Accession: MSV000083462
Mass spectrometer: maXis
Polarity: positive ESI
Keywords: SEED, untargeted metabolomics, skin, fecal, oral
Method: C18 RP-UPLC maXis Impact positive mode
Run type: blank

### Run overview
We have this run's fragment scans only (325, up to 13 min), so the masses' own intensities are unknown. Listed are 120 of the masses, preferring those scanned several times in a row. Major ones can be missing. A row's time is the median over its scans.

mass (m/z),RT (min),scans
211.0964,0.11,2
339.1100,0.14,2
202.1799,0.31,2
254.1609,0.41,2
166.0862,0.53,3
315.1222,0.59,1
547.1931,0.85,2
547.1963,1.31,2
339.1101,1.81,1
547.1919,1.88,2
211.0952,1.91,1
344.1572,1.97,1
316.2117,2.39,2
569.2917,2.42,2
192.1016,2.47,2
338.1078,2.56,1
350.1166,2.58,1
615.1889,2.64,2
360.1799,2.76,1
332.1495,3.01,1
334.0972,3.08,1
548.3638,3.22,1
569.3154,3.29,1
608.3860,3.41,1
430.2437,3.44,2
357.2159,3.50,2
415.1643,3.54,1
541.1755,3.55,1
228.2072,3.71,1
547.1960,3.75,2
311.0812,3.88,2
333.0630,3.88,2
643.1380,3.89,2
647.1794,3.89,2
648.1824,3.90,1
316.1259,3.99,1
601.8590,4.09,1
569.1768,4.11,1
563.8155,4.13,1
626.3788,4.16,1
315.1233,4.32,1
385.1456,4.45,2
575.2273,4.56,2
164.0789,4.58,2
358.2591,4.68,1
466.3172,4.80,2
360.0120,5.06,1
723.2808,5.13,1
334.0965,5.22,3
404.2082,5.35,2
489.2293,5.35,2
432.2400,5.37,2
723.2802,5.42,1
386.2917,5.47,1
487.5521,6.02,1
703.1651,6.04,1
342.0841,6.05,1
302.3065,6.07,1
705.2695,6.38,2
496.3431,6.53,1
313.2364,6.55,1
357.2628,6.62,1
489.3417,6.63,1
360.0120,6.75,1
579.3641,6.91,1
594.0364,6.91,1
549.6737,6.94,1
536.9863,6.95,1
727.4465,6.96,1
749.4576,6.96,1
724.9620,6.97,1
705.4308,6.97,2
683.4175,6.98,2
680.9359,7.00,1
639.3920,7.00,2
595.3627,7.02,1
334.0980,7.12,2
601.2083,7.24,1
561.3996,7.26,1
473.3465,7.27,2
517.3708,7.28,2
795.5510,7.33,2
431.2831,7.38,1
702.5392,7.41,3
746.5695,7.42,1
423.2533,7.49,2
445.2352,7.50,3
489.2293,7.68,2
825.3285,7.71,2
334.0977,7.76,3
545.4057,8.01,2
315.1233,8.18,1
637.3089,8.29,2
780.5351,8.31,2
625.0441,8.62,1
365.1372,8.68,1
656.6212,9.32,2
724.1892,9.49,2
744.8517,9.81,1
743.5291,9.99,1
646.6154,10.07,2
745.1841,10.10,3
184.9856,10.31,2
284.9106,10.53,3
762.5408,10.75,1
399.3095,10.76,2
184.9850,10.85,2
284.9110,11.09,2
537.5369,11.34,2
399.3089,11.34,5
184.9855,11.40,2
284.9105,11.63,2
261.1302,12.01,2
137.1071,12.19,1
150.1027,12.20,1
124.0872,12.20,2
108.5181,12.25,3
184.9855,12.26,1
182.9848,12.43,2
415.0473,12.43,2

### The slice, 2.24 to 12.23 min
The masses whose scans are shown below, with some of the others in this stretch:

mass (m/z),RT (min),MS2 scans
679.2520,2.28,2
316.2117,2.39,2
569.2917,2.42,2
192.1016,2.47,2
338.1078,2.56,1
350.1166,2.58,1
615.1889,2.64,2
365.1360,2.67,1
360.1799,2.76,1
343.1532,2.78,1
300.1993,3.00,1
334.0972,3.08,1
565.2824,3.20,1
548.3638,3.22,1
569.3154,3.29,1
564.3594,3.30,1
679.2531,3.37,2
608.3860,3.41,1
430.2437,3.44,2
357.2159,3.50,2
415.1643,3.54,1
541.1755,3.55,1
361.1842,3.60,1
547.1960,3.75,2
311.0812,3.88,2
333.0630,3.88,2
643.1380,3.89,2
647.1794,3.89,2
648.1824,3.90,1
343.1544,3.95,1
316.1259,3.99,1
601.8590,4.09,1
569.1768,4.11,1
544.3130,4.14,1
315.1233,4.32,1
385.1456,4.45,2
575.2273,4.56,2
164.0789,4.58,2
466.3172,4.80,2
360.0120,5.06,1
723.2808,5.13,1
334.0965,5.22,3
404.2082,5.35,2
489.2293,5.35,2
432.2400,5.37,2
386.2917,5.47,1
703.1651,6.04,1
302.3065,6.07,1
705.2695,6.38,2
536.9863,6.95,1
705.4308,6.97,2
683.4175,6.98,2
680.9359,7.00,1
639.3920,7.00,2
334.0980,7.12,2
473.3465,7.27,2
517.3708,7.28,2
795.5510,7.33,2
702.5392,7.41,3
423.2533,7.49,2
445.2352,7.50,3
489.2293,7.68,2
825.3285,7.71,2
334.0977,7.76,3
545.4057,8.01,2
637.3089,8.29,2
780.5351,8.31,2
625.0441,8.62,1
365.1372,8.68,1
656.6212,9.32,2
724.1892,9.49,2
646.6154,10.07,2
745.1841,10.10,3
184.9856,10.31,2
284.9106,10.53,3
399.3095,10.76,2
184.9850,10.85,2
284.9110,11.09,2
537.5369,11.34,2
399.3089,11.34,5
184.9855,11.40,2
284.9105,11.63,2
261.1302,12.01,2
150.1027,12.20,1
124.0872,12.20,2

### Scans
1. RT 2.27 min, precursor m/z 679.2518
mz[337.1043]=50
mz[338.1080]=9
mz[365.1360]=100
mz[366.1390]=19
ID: Candidate ion formulas, none certain: C40H39O10+, score 0.18.

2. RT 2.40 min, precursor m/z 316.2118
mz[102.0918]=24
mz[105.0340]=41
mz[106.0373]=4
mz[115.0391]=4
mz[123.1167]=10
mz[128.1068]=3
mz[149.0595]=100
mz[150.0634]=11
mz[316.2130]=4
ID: C16H30NO5+; most likely C16H29NO5 as [M+H]+. No structure assigned. A better scan would help confirm this. Confidence 0.82.
Peak formulas, by exact mass:
102.0918 C5H12NO+
105.0340 C7H5O+
123.1167 C9H15+
149.0595 C9H9O2+
316.2130 precursor
Structure candidates for C16H29NO5 [M+H]+, most likely first:
COC(=O)CCC(=O)OCCN1C(C)(C)CC(O)CC1(C)C (0.09)
CC1(C)CC(OC(=O)CCCC(=O)O)CC(C)(C)N1CCO (in silico) (0.03)
none of these (0.88)

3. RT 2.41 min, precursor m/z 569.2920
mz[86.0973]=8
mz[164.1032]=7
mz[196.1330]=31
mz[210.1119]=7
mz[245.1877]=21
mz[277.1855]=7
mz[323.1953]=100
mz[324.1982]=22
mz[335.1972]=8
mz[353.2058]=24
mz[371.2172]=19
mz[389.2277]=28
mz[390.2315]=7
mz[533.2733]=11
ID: Losses from the precursor: 2 H2O to 533.2733, C6H12O6 to 389.2277, C12H20O10 to 245.1877. Low-mass fragments fit 86.0973 C5H12N+. Candidate ion formulas, none certain: C28H45N2O8S+, score 0.16.

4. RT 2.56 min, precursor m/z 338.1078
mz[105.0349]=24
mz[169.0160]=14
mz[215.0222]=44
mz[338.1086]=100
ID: Tentative composition C18H18NaO5+. What was isolated is the M+1 isotope of that ion.

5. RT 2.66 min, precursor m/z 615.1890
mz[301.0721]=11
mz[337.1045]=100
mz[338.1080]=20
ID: No confident match or formula.

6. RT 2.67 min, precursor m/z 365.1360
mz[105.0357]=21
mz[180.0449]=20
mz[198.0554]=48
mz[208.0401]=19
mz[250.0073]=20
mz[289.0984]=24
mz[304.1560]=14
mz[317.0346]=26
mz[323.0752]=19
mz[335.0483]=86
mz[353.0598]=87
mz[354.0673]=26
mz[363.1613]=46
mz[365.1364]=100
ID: Tentative composition C20H22NaO5+. This ion alone may not settle the call. Some main peaks are unassigned, so the spectrum may be mixed.

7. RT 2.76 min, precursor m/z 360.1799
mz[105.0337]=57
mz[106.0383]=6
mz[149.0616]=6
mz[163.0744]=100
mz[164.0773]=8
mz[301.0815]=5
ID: [M+NH4]+ of C20H22O5; best candidate, uncertain: Di(propylene glycol) dibenzoate, CC(COCC(C)OC(=O)c1ccccc1)OC(=O)c1ccccc1. Confidence 0.63.
Peak formulas, by exact mass:
105.0337 C7H5O+
149.0616 C9H9O2+
163.0744 C10H11O2+
Structure candidates for C20H22O5 [M+NH4]+, most likely first:
Di(propylene glycol) dibenzoate, CC(COCC(C)OC(=O)c1ccccc1)OC(=O)c1ccccc1 (0.63)
2-(2-benzoyloxypropoxy)propyl benzoate, CC(COC(=O)c1ccccc1)OCC(C)OC(=O)c1ccccc1 (0.14)
2-(1-benzoyloxypropan-2-yloxy)propyl benzoate, CC(COC(=O)c1ccccc1)OC(C)COC(=O)c1ccccc1 (0.06)
3-(3-benzoyloxypropoxy)propyl benzoate, O=C(OCCCOCCCOC(=O)c1ccccc1)c1ccccc1 (0.04)
none of these (0.13)

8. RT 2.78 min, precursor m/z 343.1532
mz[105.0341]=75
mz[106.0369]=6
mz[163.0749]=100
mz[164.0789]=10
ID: [M+H]+ of C20H22O5; best candidate, uncertain: Di(propylene glycol) dibenzoate, CC(COCC(C)OC(=O)c1ccccc1)OC(=O)c1ccccc1. Confidence 0.61.
Peak formulas, by exact mass:
105.0341 C7H5O+
163.0749 C10H11O2+
Structure candidates for C20H22O5 [M+H]+, most likely first:
Di(propylene glycol) dibenzoate, CC(COCC(C)OC(=O)c1ccccc1)OC(=O)c1ccccc1 (0.61)
2-(2-benzoyloxypropoxy)propyl benzoate, CC(COC(=O)c1ccccc1)OCC(C)OC(=O)c1ccccc1 (0.11)
3-(3-benzoyloxypropoxy)propyl benzoate, O=C(OCCCOCCCOC(=O)c1ccccc1)c1ccccc1 (0.10)
2-(1-benzoyloxypropan-2-yloxy)propyl benzoate, CC(COC(=O)c1ccccc1)OC(C)COC(=O)c1ccccc1 (0.09)
none of these (0.09)

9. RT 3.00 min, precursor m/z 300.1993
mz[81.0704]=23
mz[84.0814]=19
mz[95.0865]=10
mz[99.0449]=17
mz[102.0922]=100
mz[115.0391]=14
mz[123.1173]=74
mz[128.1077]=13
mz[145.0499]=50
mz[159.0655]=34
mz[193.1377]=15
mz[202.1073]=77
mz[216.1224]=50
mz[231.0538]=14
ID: Likely magnesium adduct ion: MgC12H31NO4Na+. Confidence 0.56.

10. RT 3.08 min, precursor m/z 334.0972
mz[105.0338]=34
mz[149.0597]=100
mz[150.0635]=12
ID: No confident match or formula.

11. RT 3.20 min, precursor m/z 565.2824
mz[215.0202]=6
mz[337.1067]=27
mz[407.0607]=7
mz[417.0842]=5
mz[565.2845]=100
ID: Composition C24H46NaO13+; not identified further. This ion alone may not settle the call.

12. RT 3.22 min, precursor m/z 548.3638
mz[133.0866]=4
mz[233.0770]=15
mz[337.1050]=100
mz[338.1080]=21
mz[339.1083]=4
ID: Tentative composition C24H54NO12+. A better scan would help confirm this. Some main peaks are unassigned, so the spectrum may be mixed.

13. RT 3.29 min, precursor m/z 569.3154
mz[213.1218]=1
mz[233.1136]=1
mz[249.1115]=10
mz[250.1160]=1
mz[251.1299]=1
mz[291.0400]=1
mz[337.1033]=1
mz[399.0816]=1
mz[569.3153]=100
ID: [M+Na]+ of C24H50O13, probably dodecaethylene glycol, OCCOCCOCCOCCOCCOCCOCCOCCOCCOCCOCCOCCO. This ion alone may not settle the call. Confidence 0.76.
Peak formulas, by exact mass:
251.1299 C14H19O4+
569.3153 precursor

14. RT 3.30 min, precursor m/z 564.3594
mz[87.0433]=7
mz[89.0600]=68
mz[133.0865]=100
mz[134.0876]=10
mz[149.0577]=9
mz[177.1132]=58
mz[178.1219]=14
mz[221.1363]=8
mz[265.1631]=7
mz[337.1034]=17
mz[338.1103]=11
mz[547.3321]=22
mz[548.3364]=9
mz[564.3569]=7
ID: Elutes with scan 13, and the two masses fit one molecule, C24H50O13, as [M+Na]+ there and [M+NH4]+ here. Best structure, with high confidence: dodecaethylene glycol, OCCOCCOCCOCCOCCOCCOCCOCCOCCOCCOCCOCCO (C24H50O13, [M+NH4]+). Confidence 0.93.
Peak formulas, by exact mass:
87.0433 C4H7O2+
89.0600 C4H9O2+ (piece *CCOCCO)
133.0865 C6H13O3+ (piece *CCOCCOCCO)
177.1132 C8H17O4+ (piece *CCOCCOCCOCCO)
178.1219 C11H16NO+
221.1363 C10H21O5+ (piece *CCOCCOCCOCCOCCO)
265.1631 C12H25O6+ (piece *CCOCCOCCOCCOCCOCCO)
547.3321 C24H51O13+ (loss of NH3)
564.3569 precursor
Structure candidates for C24H50O13 [M+NH4]+, most likely first:
dodecaethylene glycol, OCCOCCOCCOCCOCCOCCOCCOCCOCCOCCOCCOCCO (0.93)
none of these (0.07)

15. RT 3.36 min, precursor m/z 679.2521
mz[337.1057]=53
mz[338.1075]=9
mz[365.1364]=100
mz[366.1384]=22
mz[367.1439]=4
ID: Tentative composition C38H40NaO10+. This ion alone may not settle the call. Confidence 0.84.

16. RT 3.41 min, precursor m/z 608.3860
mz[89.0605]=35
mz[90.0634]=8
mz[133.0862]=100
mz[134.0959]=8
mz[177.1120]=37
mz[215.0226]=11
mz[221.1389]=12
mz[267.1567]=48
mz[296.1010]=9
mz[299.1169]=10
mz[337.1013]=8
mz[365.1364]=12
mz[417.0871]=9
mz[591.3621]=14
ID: [M+NH4]+ of C26H54O14; best candidate, uncertain: HO-PEG13-OH, OCCOCCOCCOCCOCCOCCOCCOCCOCCOCCOCCOCCOCCO. Confidence 0.69. Class: Organooxygen compounds.
Peak formulas, by exact mass:
89.0605 C4H9O2+
133.0862 C6H13O3+
177.1120 C8H17O4+
221.1389 C10H21O5+
267.1567 C15H23O4+
296.1010 C10H18NO9+
337.1013 C9H21O13+
591.3621 C26H55O14+ (loss of NH3)
Structure candidates for C26H54O14 [M+NH4]+, most likely first:
HO-PEG13-OH, OCCOCCOCCOCCOCCOCCOCCOCCOCCOCCOCCOCCOCCO (0.69)
none of these (0.31)

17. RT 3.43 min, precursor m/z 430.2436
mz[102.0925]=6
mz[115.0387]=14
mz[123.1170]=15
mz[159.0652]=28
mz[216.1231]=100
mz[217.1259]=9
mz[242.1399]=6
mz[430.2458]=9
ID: [M+H]+ of C21H35NO8, probably COC(=O)CCC(=O)OCCN1C(C)(C)CC(OC(=O)CCC(=O)OC)CC1(C)C. Confidence 0.78.
Peak formulas, by exact mass:
102.0925 C5H12NO+
115.0387 C5H7O3+ (piece *C(=O)CCC(=O)OC)
123.1170 C9H15+
159.0652 C7H11O4+ (piece *CCOC(=O)CCC(=O)OC)
216.1231 C10H18NO4+
242.1399 C12H20NO4+
430.2458 precursor
Structure candidates for C21H35NO8 [M+H]+, most likely first:
COC(=O)CCC(=O)OCCN1C(C)(C)CC(OC(=O)CCC(=O)OC)CC1(C)C (0.78)
none of these (0.22)

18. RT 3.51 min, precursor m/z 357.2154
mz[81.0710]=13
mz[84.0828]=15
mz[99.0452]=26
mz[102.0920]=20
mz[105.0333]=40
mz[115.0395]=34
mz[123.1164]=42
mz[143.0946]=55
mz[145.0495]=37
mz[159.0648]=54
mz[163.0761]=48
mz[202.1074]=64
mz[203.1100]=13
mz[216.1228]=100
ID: Likely magnesium adduct ion: MgC17H34N2O2Cl+. Confidence 0.51.

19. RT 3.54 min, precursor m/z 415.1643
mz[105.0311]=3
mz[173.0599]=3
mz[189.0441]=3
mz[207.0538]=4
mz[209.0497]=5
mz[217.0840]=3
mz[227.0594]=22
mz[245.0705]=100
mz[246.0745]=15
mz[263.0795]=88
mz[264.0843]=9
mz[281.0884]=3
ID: Tentative composition C19H27O10+. Possibly formed in the source. Some main peaks are unassigned, so the spectrum may be mixed.

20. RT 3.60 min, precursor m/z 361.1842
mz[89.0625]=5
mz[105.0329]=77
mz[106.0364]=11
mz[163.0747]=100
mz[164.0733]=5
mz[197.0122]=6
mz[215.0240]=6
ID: Tentative composition C20H26NO5+. What was isolated is the M+1 isotope of that ion. Confidence 0.85.

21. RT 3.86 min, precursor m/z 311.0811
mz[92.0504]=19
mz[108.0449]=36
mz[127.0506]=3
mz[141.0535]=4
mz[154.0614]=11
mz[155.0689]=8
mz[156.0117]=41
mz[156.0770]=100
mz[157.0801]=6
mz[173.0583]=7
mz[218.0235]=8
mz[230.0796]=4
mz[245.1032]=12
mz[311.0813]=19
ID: [M+H]+ of C12H14N4O4S, probably Sulfadimethoxine, COc1cc(NS(=O)(=O)c2ccc(N)cc2)nc(OC)n1. Confidence 0.79.
Peak formulas, by exact mass:
92.0504 C6H6N+ (piece *c1ccc(N)cc1)
108.0449 C6H6NO+
154.0614 C6H8N3O2+ (piece *Nc1cc(OC)nc(OC)n1)
156.0117 C6H6NO2S+ (piece *S(=O)(=O)c1ccc(N)cc1)
156.0770 C6H10N3O2+ (piece *Nc1cc(OC)nc(OC)n1)
218.0235 C6H8N3O4S+ (piece *S(=O)(=O)Nc1cc(OC)nc(OC)n1)
245.1032 C12H13N4O2+ (loss of H2O2S)
311.0813 precursor
Structure candidates for C12H14N4O4S [M+H]+, most likely first:
Sulfadimethoxine, COc1cc(NS(=O)(=O)c2ccc(N)cc2)nc(OC)n1 (0.79)
sulphamoprine, COc1cc(OC)nc(NS(=O)(=O)c2ccc(N)cc2)n1 (0.09)
Sulfadoxine, COc1ncnc(NS(=O)(=O)c2ccc(N)cc2)c1OC (0.05)
none of these (0.07)

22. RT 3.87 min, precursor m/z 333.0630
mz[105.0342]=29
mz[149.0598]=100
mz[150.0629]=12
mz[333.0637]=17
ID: Elutes with scan 21, and together they fit one molecule, C12H14N4O4S, as [M+H]+ there and [M+Na]+ here. [M+Na]+ of C12H14N4O4S, probably Sulfadimethoxine, COc1cc(NS(=O)(=O)c2ccc(N)cc2)nc(OC)n1. This ion alone may not settle the call. Confidence 0.74.
Peak formulas, by exact mass:
105.0342 C7H5O+
149.0598 C9H9O2+
333.0637 precursor

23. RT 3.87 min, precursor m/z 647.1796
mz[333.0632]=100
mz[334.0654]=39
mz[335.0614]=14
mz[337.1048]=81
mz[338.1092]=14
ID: Candidate ion formulas, none certain: C27H35O18+, score 0.31; C34H31O13+, score 0.12.

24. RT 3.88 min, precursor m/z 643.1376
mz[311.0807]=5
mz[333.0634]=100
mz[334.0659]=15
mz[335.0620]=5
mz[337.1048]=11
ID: Comes out with scan 21, and together they fit one molecule, C12H14N4O4S, as [M+H]+ there and [2M+Na]+ here. The ion is then C24H28N8NaO8S2+.

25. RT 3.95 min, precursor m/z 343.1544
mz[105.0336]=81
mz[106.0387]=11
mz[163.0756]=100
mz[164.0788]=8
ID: [M+H]+ of C20H22O5; best candidate, uncertain: Di(propylene glycol) dibenzoate, CC(COCC(C)OC(=O)c1ccccc1)OC(=O)c1ccccc1. Confidence 0.61. Class: Benzene and substituted derivatives.
Peak formulas, by exact mass:
105.0336 C7H5O+
163.0756 C10H11O2+
Structure candidates for C20H22O5 [M+H]+, most likely first:
Di(propylene glycol) dibenzoate, CC(COCC(C)OC(=O)c1ccccc1)OC(=O)c1ccccc1 (0.61)
2-(2-benzoyloxypropoxy)propyl benzoate, CC(COC(=O)c1ccccc1)OCC(C)OC(=O)c1ccccc1 (0.11)
3-(3-benzoyloxypropoxy)propyl benzoate, O=C(OCCCOCCCOC(=O)c1ccccc1)c1ccccc1 (0.10)
2-(1-benzoyloxypropan-2-yloxy)propyl benzoate, CC(COC(=O)c1ccccc1)OC(C)COC(=O)c1ccccc1 (0.09)
none of these (0.09)

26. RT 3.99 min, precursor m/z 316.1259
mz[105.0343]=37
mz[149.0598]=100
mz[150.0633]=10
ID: [M+H]+ of C18H18O5, probably Diethylene glycol dibenzoate, O=C(OCCOCCOC(=O)c1ccccc1)c1ccccc1. What was isolated is the M+1 isotope of that ion. Confidence 0.75.

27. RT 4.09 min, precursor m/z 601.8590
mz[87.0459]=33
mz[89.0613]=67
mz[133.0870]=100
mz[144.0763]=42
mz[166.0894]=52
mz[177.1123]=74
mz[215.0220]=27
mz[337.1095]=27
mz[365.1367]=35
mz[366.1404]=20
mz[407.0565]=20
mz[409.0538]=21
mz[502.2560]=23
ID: Low-mass fragments fit 89.0613 C4H9O2+, 87.0459 C4H7O2+.

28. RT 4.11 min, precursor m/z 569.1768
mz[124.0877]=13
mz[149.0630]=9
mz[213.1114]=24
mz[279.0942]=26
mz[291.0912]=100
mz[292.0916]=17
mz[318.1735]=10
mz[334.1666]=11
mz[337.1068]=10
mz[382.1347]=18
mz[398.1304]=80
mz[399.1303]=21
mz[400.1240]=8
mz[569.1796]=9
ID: C25H29N8O4S2+; most likely C25H28N8O4S2 as [M+H]+. No structure assigned. Confidence 0.92. Class: Benzene and substituted derivatives.
Peak formulas, by exact mass:
124.0877 C6H10N3+
149.0630 C6H13O2S+
569.1796 precursor
Structure candidates for C25H28N8O4S2 [M+H]+, most likely first:
Cc1cc(C)nc(NS(=O)(=O)c2ccc(NCNc3ccc(S(=O)(=O)Nc4nc(C)cc(C)n4)cc3)cc2)n1 (in silico) (0.15)
Cc1cc(NS(=O)(=O)c2ccc(NCNc3ccc(S(=O)(=O)Nc4cc(C)nc(C)n4)cc3)cc2)nc(C)n1 (in silico) (0.05)
none of these (0.80)

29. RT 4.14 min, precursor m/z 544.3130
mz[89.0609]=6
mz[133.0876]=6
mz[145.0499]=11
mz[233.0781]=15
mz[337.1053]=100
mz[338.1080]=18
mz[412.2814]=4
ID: Tentative composition C27H46NO10+. This ion alone may not settle the call. Some main peaks are unassigned, so the spectrum may be mixed.

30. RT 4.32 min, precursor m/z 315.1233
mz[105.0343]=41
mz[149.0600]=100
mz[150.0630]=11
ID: [M+H]+ of C18H18O5; best candidate, uncertain: Diethylene glycol dibenzoate, O=C(OCCOCCOC(=O)c1ccccc1)c1ccccc1. Confidence 0.56.
Peak formulas, by exact mass:
105.0343 C7H5O+
149.0600 C9H9O2+
Structure candidates for C18H18O5 [M+H]+, most likely first:
Diethylene glycol dibenzoate, O=C(OCCOCCOC(=O)c1ccccc1)c1ccccc1 (0.56)
none of these (0.44)

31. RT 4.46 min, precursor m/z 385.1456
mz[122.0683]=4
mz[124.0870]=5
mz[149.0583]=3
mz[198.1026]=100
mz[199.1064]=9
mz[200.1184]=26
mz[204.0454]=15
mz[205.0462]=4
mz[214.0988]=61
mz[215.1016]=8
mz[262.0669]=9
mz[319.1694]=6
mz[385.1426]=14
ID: C18H21N6O2S+; most likely C18H20N6O2S as [M+H]+. No structure assigned. Confidence 0.97. Class: Benzene and substituted derivatives.
Peak formulas, by exact mass:
124.0870 C6H10N3+
200.1184 C12H14N3+
319.1694 C18H19N6+ (loss of H2O2S)
385.1426 precursor
Structure candidates for C18H20N6O2S [M+H]+, most likely first:
Cc1cc(C)nc(Nc2ccc(S(=O)(=O)Nc3nc(C)cc(C)n3)cc2)n1 (in silico) (0.23)
none of these (0.77)

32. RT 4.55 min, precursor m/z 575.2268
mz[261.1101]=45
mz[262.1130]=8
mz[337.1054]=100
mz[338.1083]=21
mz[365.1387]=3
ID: Tentative composition C31H36NaO9+. Confidence 0.60.

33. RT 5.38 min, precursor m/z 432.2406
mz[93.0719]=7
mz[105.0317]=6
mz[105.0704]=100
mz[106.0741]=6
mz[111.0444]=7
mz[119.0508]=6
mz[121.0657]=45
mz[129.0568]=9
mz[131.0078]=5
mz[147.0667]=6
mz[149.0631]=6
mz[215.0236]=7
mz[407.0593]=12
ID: C24H34NO6+; most likely C24H30O6 as [M+NH4]+. No structure assigned. Confidence 0.97.
Peak formulas, by exact mass:
93.0719 C7H9+
105.0704 C8H9+
111.0444 C6H7O2+
119.0508 C8H7O+
121.0657 C8H9O+
147.0667 C6H11O4+

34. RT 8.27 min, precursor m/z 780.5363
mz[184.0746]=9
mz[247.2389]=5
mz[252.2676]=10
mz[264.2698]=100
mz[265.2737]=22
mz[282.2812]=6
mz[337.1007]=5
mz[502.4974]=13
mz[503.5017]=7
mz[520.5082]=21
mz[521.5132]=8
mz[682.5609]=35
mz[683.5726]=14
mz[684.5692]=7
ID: C40H78NO11S+; most likely C40H77NO11S as [M+H]+. No structure assigned. Confidence 0.96. Class: Sphingolipids.
Peak formulas, by exact mass:
252.2676 C17H34N+
264.2698 C18H34N+
282.2812 C18H36NO+
502.4974 C34H64NO+
520.5082 C34H66NO2+
682.5609 C40H76NO7+ (loss of H2O4S)

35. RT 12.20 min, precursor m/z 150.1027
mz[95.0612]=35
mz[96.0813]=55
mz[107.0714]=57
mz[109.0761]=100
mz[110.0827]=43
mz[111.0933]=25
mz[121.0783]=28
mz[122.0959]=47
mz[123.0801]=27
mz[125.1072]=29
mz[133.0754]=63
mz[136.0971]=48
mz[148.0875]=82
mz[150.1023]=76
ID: Tentative composition C8H12N3+. Confidence 0.72.
Peak formulas, by exact mass:
95.0612 C5H7N2+ (loss of C3H5N)
96.0813 C6H10N+ (loss of C2H2N2)
109.0761 C6H9N2+ (loss of C2H3N)
111.0933 C6H11N2+ (loss of C2HN)
133.0754 C8H9N2+ (loss of NH3)
150.1023 precursor

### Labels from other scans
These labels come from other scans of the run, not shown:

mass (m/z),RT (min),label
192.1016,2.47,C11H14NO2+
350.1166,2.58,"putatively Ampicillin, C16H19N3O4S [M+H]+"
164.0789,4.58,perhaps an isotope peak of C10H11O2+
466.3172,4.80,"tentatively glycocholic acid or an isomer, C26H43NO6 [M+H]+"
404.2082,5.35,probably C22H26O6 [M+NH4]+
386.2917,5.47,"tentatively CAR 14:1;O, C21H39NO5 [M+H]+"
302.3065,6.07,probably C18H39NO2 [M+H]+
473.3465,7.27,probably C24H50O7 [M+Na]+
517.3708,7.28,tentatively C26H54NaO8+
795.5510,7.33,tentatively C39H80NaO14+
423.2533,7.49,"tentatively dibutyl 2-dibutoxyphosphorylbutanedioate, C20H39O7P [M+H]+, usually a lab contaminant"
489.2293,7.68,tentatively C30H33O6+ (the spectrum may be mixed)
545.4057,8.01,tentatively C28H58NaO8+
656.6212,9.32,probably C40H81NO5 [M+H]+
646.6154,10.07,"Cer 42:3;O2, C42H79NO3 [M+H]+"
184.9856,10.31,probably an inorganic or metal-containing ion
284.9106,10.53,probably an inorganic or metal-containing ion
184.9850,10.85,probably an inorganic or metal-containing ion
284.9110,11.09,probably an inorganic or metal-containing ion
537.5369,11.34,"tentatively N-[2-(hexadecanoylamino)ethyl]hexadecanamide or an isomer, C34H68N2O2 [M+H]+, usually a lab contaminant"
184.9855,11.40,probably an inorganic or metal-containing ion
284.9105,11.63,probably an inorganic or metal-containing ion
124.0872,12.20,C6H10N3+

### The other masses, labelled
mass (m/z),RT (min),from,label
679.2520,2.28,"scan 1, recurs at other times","unassigned (perhaps background, or a peak's tail)"
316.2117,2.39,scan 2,probably C16H29NO5 [M+H]+
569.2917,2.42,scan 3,unassigned
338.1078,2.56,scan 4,perhaps an isotope peak of C18H18NaO5+
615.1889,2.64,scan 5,unassigned
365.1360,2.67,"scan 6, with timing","probably [M+Na]+ of the molecule that gives 360.1799 (tentatively Di(propylene glycol) dibenzoate), usually a lab contaminant"
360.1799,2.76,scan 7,"tentatively Di(propylene glycol) dibenzoate, C20H22O5 [M+NH4]+, usually a lab contaminant"
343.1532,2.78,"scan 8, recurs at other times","tentatively Di(propylene glycol) dibenzoate, C20H22O5 [M+H]+, usually a lab contaminant (perhaps background, or a peak's tail)"
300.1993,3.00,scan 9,probably a magnesium adduct ion
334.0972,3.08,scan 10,unassigned
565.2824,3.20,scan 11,probably C24H46NaO13+
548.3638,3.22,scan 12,tentatively C24H54NO12+ (the spectrum may be mixed)
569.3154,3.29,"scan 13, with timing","probably [M+Na]+ of the molecule that gives 564.3594 (dodecaethylene glycol), usually a lab contaminant"
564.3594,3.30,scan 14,"dodecaethylene glycol, C24H50O13 [M+NH4]+, usually a lab contaminant"
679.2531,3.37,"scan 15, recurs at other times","tentatively C38H40NaO10+ (perhaps background, or a peak's tail)"
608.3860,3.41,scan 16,"tentatively HO-PEG13-OH, C26H54O14 [M+NH4]+, usually a lab contaminant"
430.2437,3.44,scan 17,"likely COC(=O)CCC(=O)OCCN1C(C)(C)CC(OC(=O)CCC(=O)OC)CC1(C)C, C21H35NO8 [M+H]+, usually a lab contaminant"
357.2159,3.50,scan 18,probably a magnesium adduct ion
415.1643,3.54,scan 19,tentatively C19H27O10+ (the spectrum may be mixed)
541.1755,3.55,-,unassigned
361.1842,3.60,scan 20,perhaps an isotope peak of C20H26NO5+
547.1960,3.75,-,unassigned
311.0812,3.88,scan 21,"likely Sulfadimethoxine, C12H14N4O4S [M+H]+, often an added standard"
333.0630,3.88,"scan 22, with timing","probably [M+Na]+ of the molecule that gives 311.0812 (likely Sulfadimethoxine), often an added standard"
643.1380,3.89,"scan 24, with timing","probably [2M+Na]+ of the molecule that gives 311.0812 (likely Sulfadimethoxine), often an added standard"
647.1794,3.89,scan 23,unassigned
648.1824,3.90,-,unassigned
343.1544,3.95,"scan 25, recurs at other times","tentatively Di(propylene glycol) dibenzoate, C20H22O5 [M+H]+, usually a lab contaminant (perhaps background, or a peak's tail)"
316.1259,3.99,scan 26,perhaps an isotope peak of C18H19O5+
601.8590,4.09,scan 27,unassigned
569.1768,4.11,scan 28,probably C25H28N8O4S2 [M+H]+
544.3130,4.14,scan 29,tentatively C27H46NO10+ (the spectrum may be mixed)
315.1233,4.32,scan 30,"tentatively Diethylene glycol dibenzoate, C18H18O5 [M+H]+, usually a lab contaminant"
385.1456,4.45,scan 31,probably C18H20N6O2S [M+H]+
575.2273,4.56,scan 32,tentatively C31H36NaO9+
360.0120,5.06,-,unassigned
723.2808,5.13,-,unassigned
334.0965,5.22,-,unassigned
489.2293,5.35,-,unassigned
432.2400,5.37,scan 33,probably C24H30O6 [M+NH4]+
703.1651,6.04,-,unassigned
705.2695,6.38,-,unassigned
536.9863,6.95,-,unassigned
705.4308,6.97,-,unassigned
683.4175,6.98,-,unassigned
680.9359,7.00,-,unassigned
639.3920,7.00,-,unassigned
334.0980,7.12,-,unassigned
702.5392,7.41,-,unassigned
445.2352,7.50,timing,"probably [M+Na]+ of the molecule that gives 423.2533 (tentatively dibutyl 2-dibutoxyphosphorylbutanedioate), usually a lab contaminant"
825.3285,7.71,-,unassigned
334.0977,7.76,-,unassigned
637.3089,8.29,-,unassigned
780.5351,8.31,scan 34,probably C40H77NO11S [M+H]+
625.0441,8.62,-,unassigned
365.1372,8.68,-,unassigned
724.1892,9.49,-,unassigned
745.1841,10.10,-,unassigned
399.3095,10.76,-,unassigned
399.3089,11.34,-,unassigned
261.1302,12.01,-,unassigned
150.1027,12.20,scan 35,tentatively C8H12N3+

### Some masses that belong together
- At 2.76 min, 2 masses probably come from one molecule, tentatively Di(propylene glycol) dibenzoate (C20H22O5), usually a lab contaminant: 360.1799 [M+NH4]+ and 365.1360 [M+Na]+.
- At 3.30 min, 2 masses probably come from one molecule, dodecaethylene glycol (C24H50O13), usually a lab contaminant: 564.3594 [M+NH4]+ and 569.3154 [M+Na]+.
- At 3.88 min, 3 masses probably come from one molecule, likely Sulfadimethoxine (C12H14N4O4S), often an added standard: 311.0812 [M+H]+, 333.0630 [M+Na]+ and 643.1380 [2M+Na]+.
- At 7.49 min, 2 masses probably come from one molecule, tentatively dibutyl 2-dibutoxyphosphorylbutanedioate (C20H39O7P), usually a lab contaminant: 423.2533 [M+H]+ and 445.2352 [M+Na]+.